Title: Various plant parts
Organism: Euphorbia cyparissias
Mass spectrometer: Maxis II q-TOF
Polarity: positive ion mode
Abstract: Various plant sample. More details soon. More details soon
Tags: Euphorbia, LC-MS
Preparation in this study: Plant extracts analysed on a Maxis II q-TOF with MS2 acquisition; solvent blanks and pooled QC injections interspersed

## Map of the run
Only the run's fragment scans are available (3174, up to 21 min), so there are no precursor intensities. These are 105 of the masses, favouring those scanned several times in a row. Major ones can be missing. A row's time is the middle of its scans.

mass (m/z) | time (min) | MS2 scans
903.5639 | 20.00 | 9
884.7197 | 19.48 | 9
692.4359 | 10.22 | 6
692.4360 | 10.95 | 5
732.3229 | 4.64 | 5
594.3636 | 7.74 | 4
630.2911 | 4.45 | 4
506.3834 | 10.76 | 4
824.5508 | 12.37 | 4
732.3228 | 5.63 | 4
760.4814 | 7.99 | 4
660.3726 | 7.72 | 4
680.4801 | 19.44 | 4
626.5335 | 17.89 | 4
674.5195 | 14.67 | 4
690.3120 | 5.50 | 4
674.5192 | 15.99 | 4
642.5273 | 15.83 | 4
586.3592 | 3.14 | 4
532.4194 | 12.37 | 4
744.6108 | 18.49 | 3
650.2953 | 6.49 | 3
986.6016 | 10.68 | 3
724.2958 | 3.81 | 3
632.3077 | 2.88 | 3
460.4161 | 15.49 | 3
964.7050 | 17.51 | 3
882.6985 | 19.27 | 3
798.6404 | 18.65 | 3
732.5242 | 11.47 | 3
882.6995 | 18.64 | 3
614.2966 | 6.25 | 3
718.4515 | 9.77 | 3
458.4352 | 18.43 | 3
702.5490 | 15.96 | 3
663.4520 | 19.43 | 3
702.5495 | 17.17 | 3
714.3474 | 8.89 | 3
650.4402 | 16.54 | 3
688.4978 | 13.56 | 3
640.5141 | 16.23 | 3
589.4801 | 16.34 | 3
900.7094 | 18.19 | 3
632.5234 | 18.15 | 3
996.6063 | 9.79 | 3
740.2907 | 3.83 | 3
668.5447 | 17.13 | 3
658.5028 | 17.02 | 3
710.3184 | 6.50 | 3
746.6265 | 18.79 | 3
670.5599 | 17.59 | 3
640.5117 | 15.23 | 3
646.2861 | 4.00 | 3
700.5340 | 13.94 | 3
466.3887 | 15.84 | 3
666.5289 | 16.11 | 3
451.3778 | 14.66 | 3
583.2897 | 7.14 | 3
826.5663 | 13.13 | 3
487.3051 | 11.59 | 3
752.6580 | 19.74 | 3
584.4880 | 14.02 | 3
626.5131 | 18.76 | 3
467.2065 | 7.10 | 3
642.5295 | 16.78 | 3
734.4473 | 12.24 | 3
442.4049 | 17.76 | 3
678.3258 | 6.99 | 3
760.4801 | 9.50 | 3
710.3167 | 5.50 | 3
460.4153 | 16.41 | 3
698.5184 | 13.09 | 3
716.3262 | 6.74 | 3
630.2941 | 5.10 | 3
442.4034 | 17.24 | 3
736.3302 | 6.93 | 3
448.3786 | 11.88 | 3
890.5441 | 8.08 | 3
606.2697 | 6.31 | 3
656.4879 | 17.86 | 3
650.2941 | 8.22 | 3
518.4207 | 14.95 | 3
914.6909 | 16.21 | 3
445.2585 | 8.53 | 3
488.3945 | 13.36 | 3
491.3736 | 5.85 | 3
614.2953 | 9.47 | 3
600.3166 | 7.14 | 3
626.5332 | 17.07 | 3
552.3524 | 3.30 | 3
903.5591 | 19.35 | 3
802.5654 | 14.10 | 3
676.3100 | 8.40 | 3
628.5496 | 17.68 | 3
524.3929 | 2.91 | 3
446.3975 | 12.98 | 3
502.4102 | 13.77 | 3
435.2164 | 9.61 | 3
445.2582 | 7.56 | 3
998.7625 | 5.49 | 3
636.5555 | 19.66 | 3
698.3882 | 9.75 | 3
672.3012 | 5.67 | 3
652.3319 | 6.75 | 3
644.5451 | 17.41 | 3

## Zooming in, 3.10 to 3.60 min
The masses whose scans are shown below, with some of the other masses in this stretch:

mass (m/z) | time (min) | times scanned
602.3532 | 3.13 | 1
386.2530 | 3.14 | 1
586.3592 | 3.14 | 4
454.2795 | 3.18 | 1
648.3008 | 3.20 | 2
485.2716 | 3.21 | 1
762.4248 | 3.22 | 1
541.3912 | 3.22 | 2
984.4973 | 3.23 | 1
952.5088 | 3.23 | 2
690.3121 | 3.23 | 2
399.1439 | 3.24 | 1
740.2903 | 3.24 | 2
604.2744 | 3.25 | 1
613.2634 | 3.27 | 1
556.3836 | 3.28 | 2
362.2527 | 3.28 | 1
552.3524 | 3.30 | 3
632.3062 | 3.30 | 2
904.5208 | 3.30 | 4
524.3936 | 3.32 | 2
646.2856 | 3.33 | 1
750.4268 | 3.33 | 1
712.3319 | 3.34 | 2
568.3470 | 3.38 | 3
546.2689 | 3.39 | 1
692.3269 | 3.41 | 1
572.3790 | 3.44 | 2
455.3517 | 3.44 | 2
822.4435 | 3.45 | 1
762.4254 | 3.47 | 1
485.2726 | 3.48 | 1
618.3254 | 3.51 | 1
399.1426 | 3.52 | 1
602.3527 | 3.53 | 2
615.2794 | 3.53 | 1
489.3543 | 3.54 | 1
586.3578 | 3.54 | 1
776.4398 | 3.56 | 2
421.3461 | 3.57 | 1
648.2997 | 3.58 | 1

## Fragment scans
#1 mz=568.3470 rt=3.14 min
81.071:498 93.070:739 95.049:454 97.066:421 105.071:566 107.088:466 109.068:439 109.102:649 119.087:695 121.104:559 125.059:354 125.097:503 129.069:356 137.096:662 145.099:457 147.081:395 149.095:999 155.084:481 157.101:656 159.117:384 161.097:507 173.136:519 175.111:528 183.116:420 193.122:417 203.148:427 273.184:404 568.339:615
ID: Low-mass fragments fit 109.102 C8H13+, 81.071 C6H9+.

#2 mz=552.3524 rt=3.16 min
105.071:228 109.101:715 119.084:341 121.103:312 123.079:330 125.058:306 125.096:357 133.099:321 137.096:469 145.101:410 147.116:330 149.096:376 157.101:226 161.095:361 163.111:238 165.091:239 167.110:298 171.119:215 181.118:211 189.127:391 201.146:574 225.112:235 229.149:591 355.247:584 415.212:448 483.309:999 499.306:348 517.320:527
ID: Best ion formula, uncertain: C30H50NO8+.
Annotated peaks: m/z 105.071 C8H9+; m/z 109.101 C8H13+; m/z 119.084 C9H11+; m/z 123.079 C8H11O+; m/z 125.058 C7H9O2+; m/z 125.096 C8H13O+; m/z 137.096 C9H13O+; m/z 145.101 C11H13+; m/z 147.116 C11H15+; m/z 149.096 C10H13O+; m/z 157.101 C12H13+; m/z 161.095 C11H13O+; m/z 163.111 C11H15O+; m/z 165.091 C10H13O2+; m/z 189.127 C13H17O+; m/z 201.146 C11H21O3+; m/z 225.112 C12H17O4+; m/z 355.247 C20H35O5+ (C10H15NO3 lost); m/z 499.306 C30H43O6+ (2 H2O + NH3 lost); m/z 517.320 C30H45O7+ (H2O + NH3 lost)

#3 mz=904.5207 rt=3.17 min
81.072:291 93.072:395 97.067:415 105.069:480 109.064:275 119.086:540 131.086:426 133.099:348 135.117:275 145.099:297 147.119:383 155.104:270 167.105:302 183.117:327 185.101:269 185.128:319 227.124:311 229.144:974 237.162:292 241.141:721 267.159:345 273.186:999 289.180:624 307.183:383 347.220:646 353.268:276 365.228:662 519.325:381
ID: Best ion formula, uncertain: C49H78NO12S+. A better scan would help confirm this.
Annotated peaks: m/z 81.072 C6H9+; m/z 93.072 C7H9+; m/z 105.069 C8H9+; m/z 109.064 C7H9O+; m/z 119.086 C9H11+; m/z 131.086 C10H11+; m/z 135.117 C10H15+; m/z 147.119 C8H19S+; m/z 167.105 C10H15O2+; m/z 183.117 C14H15+; m/z 229.144 C12H21O4+; m/z 237.162 C18H21+; m/z 241.141 C13H21O4+; m/z 347.220 C21H31O4+; m/z 353.268 C21H37O4+

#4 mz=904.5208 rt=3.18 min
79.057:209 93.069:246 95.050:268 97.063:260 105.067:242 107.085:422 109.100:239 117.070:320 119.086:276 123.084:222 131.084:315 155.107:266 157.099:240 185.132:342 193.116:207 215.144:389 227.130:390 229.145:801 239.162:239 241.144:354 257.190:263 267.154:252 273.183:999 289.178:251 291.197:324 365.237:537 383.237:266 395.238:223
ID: Best ion formula, uncertain: C49H78NO12S+. A better scan would help confirm this.
Annotated peaks: m/z 93.069 C7H9+; m/z 95.050 C6H7O+; m/z 97.063 C6H9O+; m/z 107.085 C8H11+; m/z 109.100 C8H13+; m/z 117.070 C9H9+; m/z 119.086 C9H11+; m/z 131.084 C10H11+; m/z 155.107 C9H15O2+; m/z 185.132 C14H17+; m/z 239.162 C14H23O3+; m/z 241.144 C13H21O4+; m/z 273.183 C18H25O2+; m/z 289.178 C18H25O3+; m/z 365.237 C18H37O5S+

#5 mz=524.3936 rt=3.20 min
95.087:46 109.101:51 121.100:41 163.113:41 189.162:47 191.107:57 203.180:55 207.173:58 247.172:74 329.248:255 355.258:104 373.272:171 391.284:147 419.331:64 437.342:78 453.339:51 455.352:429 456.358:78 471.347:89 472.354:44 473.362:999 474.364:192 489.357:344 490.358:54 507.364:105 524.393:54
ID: Likely formula C30H50O6 ([M+NH4]+, ion C30H54NO6+).

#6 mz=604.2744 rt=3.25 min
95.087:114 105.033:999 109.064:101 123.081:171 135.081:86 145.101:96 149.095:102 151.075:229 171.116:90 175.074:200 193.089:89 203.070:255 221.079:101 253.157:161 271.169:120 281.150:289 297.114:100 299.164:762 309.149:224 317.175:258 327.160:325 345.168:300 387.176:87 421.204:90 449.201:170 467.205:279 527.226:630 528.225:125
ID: Likely formula C31H38O11 ([M+NH4]+, ion C31H42NO11+).
Annotated peaks: m/z 95.087 C7H11+; m/z 105.033 C7H5O+; m/z 109.064 C7H9O+; m/z 123.081 C8H11O+; m/z 135.081 C9H11O+; m/z 145.101 C11H13+; m/z 149.095 C10H13O+; m/z 151.075 C9H11O2+; m/z 171.116 C13H15+; m/z 175.074 C11H11O2+; m/z 203.070 C12H11O3+; m/z 221.079 C12H13O4+; m/z 253.157 C18H21O+; m/z 271.169 C18H23O2+; m/z 281.150 C19H21O2+; m/z 299.164 C19H23O3+; m/z 309.149 C20H21O3+; m/z 317.175 C19H25O4+; m/z 327.160 C20H23O4+; m/z 345.168 C20H25O5+; m/z 387.176 C22H27O6+; m/z 449.201 C20H33O11+ (C11H9N lost); m/z 467.205 C27H31O7+ (C4H11NO4 lost); m/z 527.226 C29H35O9+ (C2H7NO2 lost); m/z 528.225 C28H34NO9+ (C3H8O2 lost)

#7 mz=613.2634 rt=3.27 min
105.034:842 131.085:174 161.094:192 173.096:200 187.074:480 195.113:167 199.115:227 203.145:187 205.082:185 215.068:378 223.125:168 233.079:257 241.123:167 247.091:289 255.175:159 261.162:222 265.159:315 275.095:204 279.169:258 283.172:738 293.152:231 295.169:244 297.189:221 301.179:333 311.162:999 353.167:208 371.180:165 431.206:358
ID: Likely formula C33H40O11 ([M+H]+, ion C33H41O11+).
Chance of each structure for C33H40O11 [M+H]+: C=C1C(OC(C)=O)C(O)C(=O)C(C)(C)C=CC(C)C(=O)C2(OC(C)=O)CC(C)C(OC(C)=O)C2C1OC(=O)c1ccccc1, p=0.04; Pubescenol, C=C1CC(OC(C)=O)C(=O)C(C)(C)C=CC(C)C(=O)C2(OC(C)=O)CC(C)C(OC(=O)c3ccccc3)C2(O)C1OC(C)=O, p=0.04; C=C1C(OC(C)=O)C(O)C(=O)C(C)(C)C=CC(C)C(=O)C2(OC(C)=O)CC(C)C(OC(=O)c3ccccc3)C2C1OC(C)=O, p=0.03; not listed, p=0.89
Annotated peaks: m/z 105.034 C7H5O+; m/z 131.085 C10H11+; m/z 161.094 C11H13O+; m/z 173.096 C12H13O+; m/z 187.074 C12H11O2+; m/z 203.145 C14H19O+; m/z 215.068 C13H11O3+; m/z 233.079 C13H13O4+; m/z 241.123 C16H17O2+; m/z 255.175 C18H23O+; m/z 261.162 C20H21+; m/z 265.159 C19H21O+; m/z 275.095 C8H19O10+; m/z 293.152 C20H21O2+; m/z 295.169 C20H23O2+; m/z 297.189 C13H29O7+; m/z 301.179 C19H25O3+; m/z 311.162 C20H23O3+; m/z 431.206 C24H31O7+ (C9H10O4 lost)

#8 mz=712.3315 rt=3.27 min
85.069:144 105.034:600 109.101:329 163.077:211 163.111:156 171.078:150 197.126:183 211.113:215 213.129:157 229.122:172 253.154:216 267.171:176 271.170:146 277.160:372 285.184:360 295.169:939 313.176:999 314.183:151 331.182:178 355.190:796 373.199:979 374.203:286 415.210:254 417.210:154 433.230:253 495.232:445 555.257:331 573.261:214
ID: Composition C38H50NO12+; not identified further.
Annotated peaks: m/z 105.034 C7H5O+; m/z 109.101 C8H13+; m/z 163.111 C11H15O+; m/z 171.078 C12H11O+; m/z 211.113 C15H15O+; m/z 213.129 C15H17O+; m/z 229.122 C15H17O2+; m/z 271.170 C18H23O2+; m/z 277.160 C20H21O+; m/z 285.184 C19H25O2+; m/z 295.169 C20H23O2+; m/z 313.176 C20H25O3+; m/z 314.183 C12H28NO8+; m/z 355.190 C22H27O4+; m/z 373.199 C22H29O5+; m/z 415.210 C24H31O6+; m/z 495.232 C29H35O7+; m/z 555.257 C31H39O9+ (C7H11NO3 lost); m/z 573.261 C31H41O10+ (C7H9NO2 lost)

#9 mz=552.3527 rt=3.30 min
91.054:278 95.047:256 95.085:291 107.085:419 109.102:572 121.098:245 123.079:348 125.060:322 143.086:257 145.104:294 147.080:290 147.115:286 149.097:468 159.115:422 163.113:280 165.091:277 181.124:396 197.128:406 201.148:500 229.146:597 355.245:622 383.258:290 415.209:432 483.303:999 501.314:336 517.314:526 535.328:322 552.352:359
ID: Best ion formula, uncertain: C30H50NO8+. This ion alone may not settle the call.
Annotated peaks: m/z 91.054 C7H7+; m/z 95.047 C6H7O+; m/z 95.085 C7H11+; m/z 107.085 C8H11+; m/z 109.102 C8H13+; m/z 123.079 C8H11O+; m/z 125.060 C7H9O2+; m/z 143.086 C11H11+; m/z 147.080 C10H11O+; m/z 149.097 C10H13O+; m/z 159.115 C12H15+; m/z 163.113 C11H15O+; m/z 165.091 C10H13O2+; m/z 201.148 C11H21O3+; m/z 355.245 C20H35O5+ (C10H15NO3 lost); m/z 517.314 C30H45O7+ (H2O + NH3 lost); m/z 535.328 C30H47O8+ (NH3 lost); m/z 552.352 precursor

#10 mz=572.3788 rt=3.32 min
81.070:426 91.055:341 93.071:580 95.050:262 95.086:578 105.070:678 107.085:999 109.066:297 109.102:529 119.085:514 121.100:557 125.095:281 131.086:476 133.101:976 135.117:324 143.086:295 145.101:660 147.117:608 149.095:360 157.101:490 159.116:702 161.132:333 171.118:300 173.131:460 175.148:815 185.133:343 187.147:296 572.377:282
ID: Level 3: related to the [M+NH4]+ ion of a known compound, C=C1C(OC2OC(CO)C(O)C(O)C2O)CC2C(C)(C)C(O)CCC2(C)C1CCC(C)=CCO, with +C4H6O (+70.0419 Da). (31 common, 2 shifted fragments) Likely C30H50O9, observed as [M+NH4]+. The link is tentative.
Annotated peaks: m/z 81.070 C6H9+; m/z 91.055 C7H7+; m/z 93.071 C7H9+; m/z 95.086 C7H11+; m/z 105.070 C8H9+; m/z 107.085 C8H11+; m/z 109.102 C8H13+; m/z 119.085 C9H11+; m/z 125.095 C8H13O+; m/z 131.086 C10H11+; m/z 135.117 C10H15+; m/z 143.086 C11H11+; m/z 145.101 C11H13+; m/z 147.117 C11H15+; m/z 149.095 C10H13O+; m/z 157.101 C12H13+; m/z 159.116 C12H15+; m/z 161.132 C12H17+; m/z 171.118 C13H15+; m/z 173.131 C13H17+; m/z 175.148 C13H19+; m/z 185.133 C14H17+; m/z 187.147 C14H19+; m/z 572.377 precursor

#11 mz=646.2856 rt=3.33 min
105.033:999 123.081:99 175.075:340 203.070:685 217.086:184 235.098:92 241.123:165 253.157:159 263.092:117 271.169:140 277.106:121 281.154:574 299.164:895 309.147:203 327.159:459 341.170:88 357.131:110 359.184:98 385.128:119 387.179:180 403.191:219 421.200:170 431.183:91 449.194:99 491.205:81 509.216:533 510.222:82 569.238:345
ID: Likely formula C33H40O12 ([M+NH4]+, ion C33H44NO12+).
Annotated peaks: m/z 105.033 C7H5O+; m/z 123.081 C8H11O+; m/z 175.075 C11H11O2+; m/z 203.070 C12H11O3+; m/z 217.086 C13H13O3+; m/z 241.123 C16H17O2+; m/z 253.157 C18H21O+; m/z 263.092 C14H15O5+; m/z 271.169 C18H23O2+; m/z 277.106 C15H17O5+; m/z 281.154 C19H21O2+; m/z 299.164 C19H23O3+; m/z 309.147 C20H21O3+; m/z 327.159 C20H23O4+; m/z 357.131 C20H21O6+; m/z 359.184 C21H27O5+; m/z 385.128 C21H21O7+; m/z 387.179 C22H27O6+; m/z 421.200 C26H29O5+; m/z 449.194 C27H29O6+ (C6H15NO6 lost); m/z 509.216 C29H33O8+ (C4H11NO4 lost); m/z 569.238 C31H37O10+ (C2H7NO2 lost)

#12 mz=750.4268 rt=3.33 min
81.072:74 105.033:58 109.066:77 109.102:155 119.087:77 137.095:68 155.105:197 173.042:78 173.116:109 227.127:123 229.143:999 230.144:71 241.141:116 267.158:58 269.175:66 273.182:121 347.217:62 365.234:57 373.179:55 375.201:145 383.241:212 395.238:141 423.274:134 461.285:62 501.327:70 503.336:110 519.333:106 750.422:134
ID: Low-mass fragments fit 109.102 C8H13+, 109.066 C7H9O+.

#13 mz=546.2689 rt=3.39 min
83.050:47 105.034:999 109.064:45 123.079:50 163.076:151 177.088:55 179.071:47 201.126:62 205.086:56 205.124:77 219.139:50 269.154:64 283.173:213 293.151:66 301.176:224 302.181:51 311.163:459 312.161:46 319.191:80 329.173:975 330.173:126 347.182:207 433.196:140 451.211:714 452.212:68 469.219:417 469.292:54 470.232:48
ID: Likely formula C29H36O9 ([M+NH4]+, ion C29H40NO9+).
Annotated peaks: m/z 83.050 C5H7O+; m/z 105.034 C7H5O+; m/z 109.064 C7H9O+; m/z 123.079 C8H11O+; m/z 163.076 C10H11O2+; m/z 179.071 C10H11O3+; m/z 201.126 C14H17O+; m/z 205.086 C12H13O3+; m/z 219.139 C14H19O2+; m/z 269.154 C18H21O2+; m/z 283.173 C12H27O7+; m/z 293.151 C20H21O2+; m/z 301.176 C19H25O3+; m/z 311.163 C20H23O3+; m/z 319.191 C19H27O4+; m/z 329.173 C20H25O4+; m/z 347.182 C20H27O5+ (C9H13NO4 lost); m/z 433.196 C27H29O5+; m/z 451.211 C27H31O6+; m/z 469.219 C27H33O7+ (C2H7NO2 lost)

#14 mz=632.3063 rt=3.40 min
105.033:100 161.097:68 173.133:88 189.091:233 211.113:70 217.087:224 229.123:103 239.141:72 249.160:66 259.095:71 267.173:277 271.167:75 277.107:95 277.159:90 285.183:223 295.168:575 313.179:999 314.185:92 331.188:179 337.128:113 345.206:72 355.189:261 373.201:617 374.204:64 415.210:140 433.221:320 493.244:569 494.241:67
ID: Likely formula C33H42O11 ([M+NH4]+, ion C33H46NO11+).
Annotated peaks: m/z 105.033 C7H5O+; m/z 161.097 C11H13O+; m/z 173.133 C13H17+; m/z 189.091 C12H13O2+; m/z 211.113 C15H15O+; m/z 217.087 C13H13O3+; m/z 229.123 C15H17O2+; m/z 239.141 C17H19O+; m/z 259.095 C15H15O4+; m/z 267.173 C19H23O+; m/z 271.167 C18H23O2+; m/z 277.107 C15H17O5+; m/z 277.159 C20H21O+; m/z 285.183 C19H25O2+; m/z 295.168 C20H23O2+; m/z 313.179 C20H25O3+; m/z 331.188 C20H27O4+; m/z 337.128 C17H21O7+; m/z 345.206 C21H29O4+; m/z 355.189 C22H27O4+; m/z 373.201 C22H29O5+; m/z 415.210 C24H31O6+; m/z 433.221 C24H33O7+ (C9H13NO4 lost); m/z 493.244 C26H37O9+ (C7H9NO2 lost); m/z 494.241 C25H36NO9+ (C8H10O2 lost)

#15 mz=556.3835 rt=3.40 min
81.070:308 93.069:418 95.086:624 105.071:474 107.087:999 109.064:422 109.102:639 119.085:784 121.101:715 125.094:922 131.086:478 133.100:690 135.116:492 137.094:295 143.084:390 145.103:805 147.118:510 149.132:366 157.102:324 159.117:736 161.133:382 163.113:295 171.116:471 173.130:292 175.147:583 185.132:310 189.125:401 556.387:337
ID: Likely formula C30H50O8 ([M+NH4]+, ion C30H54NO8+). Likely class: Prenol lipids.
Annotated peaks: m/z 81.070 C6H9+; m/z 93.069 C7H9+; m/z 95.086 C7H11+; m/z 105.071 C8H9+; m/z 107.087 C8H11+; m/z 109.064 C7H9O+; m/z 109.102 C8H13+; m/z 119.085 C9H11+; m/z 125.094 C8H13O+; m/z 131.086 C10H11+; m/z 135.116 C10H15+; m/z 137.094 C9H13O+; m/z 143.084 C11H11+; m/z 147.118 C11H15+; m/z 149.132 C11H17+; m/z 157.102 C12H13+; m/z 159.117 C12H15+; m/z 161.133 C12H17+; m/z 171.116 C13H15+; m/z 173.130 C13H17+; m/z 175.147 C13H19+; m/z 185.132 C14H17+; m/z 189.125 C13H17O+; m/z 556.387 precursor

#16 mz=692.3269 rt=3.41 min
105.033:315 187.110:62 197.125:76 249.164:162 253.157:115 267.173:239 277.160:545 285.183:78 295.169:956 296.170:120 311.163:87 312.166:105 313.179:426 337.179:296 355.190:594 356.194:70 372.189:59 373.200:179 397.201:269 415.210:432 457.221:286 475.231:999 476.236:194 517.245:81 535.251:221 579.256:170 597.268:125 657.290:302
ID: Likely formula C35H46O13 ([M+NH4]+, ion C35H50NO13+). Likely class: Prenol lipids.
Annotated peaks: m/z 105.033 C7H5O+; m/z 187.110 C13H15O+; m/z 249.164 C19H21+; m/z 253.157 C18H21O+; m/z 267.173 C19H23O+; m/z 277.160 C20H21O+; m/z 285.183 C19H25O2+; m/z 295.169 C20H23O2+; m/z 311.163 C20H23O3+; m/z 312.166 C12H26NO8+; m/z 313.179 C20H25O3+; m/z 337.179 C22H25O3+; m/z 355.190 C22H27O4+; m/z 372.189 C14H30NO10+; m/z 373.200 C22H29O5+; m/z 415.210 C24H31O6+; m/z 457.221 C26H33O7+; m/z 475.231 C26H35O8+; m/z 517.245 C28H37O9+ (C7H13NO4 lost); m/z 535.251 C28H39O10+ (C7H11NO3 lost); m/z 579.256 C33H39O9+; m/z 597.268 C33H41O10+; m/z 657.290 C35H45O12+ (H2O + NH3 lost)

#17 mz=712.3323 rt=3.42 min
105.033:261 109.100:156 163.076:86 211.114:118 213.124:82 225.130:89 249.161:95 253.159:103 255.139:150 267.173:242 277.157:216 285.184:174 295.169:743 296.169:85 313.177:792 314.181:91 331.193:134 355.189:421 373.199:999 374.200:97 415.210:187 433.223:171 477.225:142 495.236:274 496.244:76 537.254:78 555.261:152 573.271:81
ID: Likely formula C38H46O12 ([M+NH4]+, ion C38H50NO12+).
Annotated peaks: m/z 105.033 C7H5O+; m/z 109.100 C8H13+; m/z 163.076 C10H11O2+; m/z 211.114 C15H15O+; m/z 213.124 C15H17O+; m/z 249.161 C19H21+; m/z 253.159 C18H21O+; m/z 255.139 C17H19O2+; m/z 267.173 C19H23O+; m/z 277.157 C20H21O+; m/z 285.184 C19H25O2+; m/z 295.169 C20H23O2+; m/z 296.169 C12H26NO7+; m/z 313.177 C20H25O3+; m/z 355.189 C22H27O4+; m/z 373.199 C22H29O5+; m/z 415.210 C24H31O6+; m/z 477.225 C29H33O6+; m/z 495.236 C29H35O7+; m/z 555.261 C31H39O9+ (C7H11NO3 lost); m/z 573.271 C31H41O10+ (C7H9NO2 lost)

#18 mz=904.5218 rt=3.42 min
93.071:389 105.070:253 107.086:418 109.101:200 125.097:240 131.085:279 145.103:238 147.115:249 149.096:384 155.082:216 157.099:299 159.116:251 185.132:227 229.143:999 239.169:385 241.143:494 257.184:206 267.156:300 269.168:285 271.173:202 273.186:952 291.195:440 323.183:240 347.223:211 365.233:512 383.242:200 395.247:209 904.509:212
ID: Low-mass fragments fit 107.086 C8H11+, 93.071 C7H9+.

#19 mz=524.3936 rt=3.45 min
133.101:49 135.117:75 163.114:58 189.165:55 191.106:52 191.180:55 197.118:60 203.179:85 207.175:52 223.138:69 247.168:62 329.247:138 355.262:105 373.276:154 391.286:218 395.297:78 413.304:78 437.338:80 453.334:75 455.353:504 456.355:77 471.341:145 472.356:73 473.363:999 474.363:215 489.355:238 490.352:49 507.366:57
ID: Likely formula C30H50O6 ([M+NH4]+, ion C30H54NO6+).

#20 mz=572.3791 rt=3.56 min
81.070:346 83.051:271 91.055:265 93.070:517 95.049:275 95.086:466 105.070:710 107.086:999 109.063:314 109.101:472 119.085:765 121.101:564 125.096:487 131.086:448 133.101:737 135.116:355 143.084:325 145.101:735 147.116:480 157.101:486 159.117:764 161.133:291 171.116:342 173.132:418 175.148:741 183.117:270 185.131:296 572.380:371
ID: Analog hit: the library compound | C=C1C(OC2OC(CO)C(O)C(O)C2O)CC2C(C)(C)C(O)CCC2(C)C1CCC(C)=CCO | [M+NH4]+ | delta +70.0419 | +C4H6O. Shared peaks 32, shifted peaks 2. Formula C30H50O9, [M+NH4]+. The link is tentative.
Annotated peaks: m/z 81.070 C6H9+; m/z 91.055 C7H7+; m/z 93.070 C7H9+; m/z 95.086 C7H11+; m/z 105.070 C8H9+; m/z 107.086 C8H11+; m/z 109.101 C8H13+; m/z 119.085 C9H11+; m/z 125.096 C8H13O+; m/z 131.086 C10H11+; m/z 135.116 C10H15+; m/z 143.084 C11H11+; m/z 145.101 C11H13+; m/z 147.116 C11H15+; m/z 157.101 C12H13+; m/z 159.117 C12H15+; m/z 161.133 C12H17+; m/z 171.116 C13H15+; m/z 173.132 C13H17+; m/z 175.148 C13H19+; m/z 185.131 C14H17+; m/z 572.380 precursor

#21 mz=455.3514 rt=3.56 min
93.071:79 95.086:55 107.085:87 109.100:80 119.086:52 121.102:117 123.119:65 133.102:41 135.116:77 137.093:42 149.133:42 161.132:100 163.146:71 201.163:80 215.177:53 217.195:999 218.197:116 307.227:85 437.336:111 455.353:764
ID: Composition C30H47O3+; not identified further.
Annotated peaks: m/z 93.071 C7H9+; m/z 95.086 C7H11+; m/z 107.085 C8H11+; m/z 109.100 C8H13+; m/z 119.086 C9H11+; m/z 135.116 C10H15+; m/z 149.133 C11H17+; m/z 161.132 C12H17+; m/z 163.146 C12H19+; m/z 201.163 C15H21+; m/z 215.177 C16H23+; m/z 217.195 C16H25+; m/z 307.227 C19H31O3+ (C11H16 lost); m/z 437.336 C30H45O2+ (H2O lost); m/z 455.353 precursor

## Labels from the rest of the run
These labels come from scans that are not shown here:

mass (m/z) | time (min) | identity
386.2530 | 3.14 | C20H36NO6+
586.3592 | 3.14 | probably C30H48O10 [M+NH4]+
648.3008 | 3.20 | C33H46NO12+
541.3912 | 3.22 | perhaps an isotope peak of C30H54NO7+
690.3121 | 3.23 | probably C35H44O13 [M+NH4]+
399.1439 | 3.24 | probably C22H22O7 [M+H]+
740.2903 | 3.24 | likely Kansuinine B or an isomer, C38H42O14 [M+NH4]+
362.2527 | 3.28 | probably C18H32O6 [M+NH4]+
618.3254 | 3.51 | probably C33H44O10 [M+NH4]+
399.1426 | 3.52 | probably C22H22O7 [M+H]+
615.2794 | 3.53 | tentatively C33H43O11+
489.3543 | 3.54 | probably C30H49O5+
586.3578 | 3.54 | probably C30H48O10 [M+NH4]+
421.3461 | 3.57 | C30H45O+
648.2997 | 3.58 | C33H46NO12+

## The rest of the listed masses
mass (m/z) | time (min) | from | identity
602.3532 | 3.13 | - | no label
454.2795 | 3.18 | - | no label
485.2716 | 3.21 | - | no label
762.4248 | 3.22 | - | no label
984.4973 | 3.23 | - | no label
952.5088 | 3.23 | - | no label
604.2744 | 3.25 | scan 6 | probably C31H38O11 [M+NH4]+
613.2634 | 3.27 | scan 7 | probably C33H40O11 [M+H]+
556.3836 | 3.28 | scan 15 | probably C30H50O8 [M+NH4]+
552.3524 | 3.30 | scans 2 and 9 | tentatively C30H50NO8+
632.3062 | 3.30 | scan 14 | probably C33H42O11 [M+NH4]+
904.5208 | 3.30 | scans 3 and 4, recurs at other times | tentatively C49H78NO12S+ (perhaps background, or a peak's tail)
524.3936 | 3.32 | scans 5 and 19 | probably C30H50O6 [M+NH4]+
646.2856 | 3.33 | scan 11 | probably C33H40O12 [M+NH4]+
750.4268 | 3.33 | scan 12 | no label
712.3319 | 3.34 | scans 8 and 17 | probably C38H46O12 [M+NH4]+
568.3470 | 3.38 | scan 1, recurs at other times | no label (perhaps background, or a peak's tail)
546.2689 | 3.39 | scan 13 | probably C29H36O9 [M+NH4]+
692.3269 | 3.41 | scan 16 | probably C35H46O13 [M+NH4]+
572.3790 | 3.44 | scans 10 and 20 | probably C30H50O9 [M+NH4]+
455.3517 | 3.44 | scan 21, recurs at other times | C30H47O3+ (perhaps background, or a peak's tail)
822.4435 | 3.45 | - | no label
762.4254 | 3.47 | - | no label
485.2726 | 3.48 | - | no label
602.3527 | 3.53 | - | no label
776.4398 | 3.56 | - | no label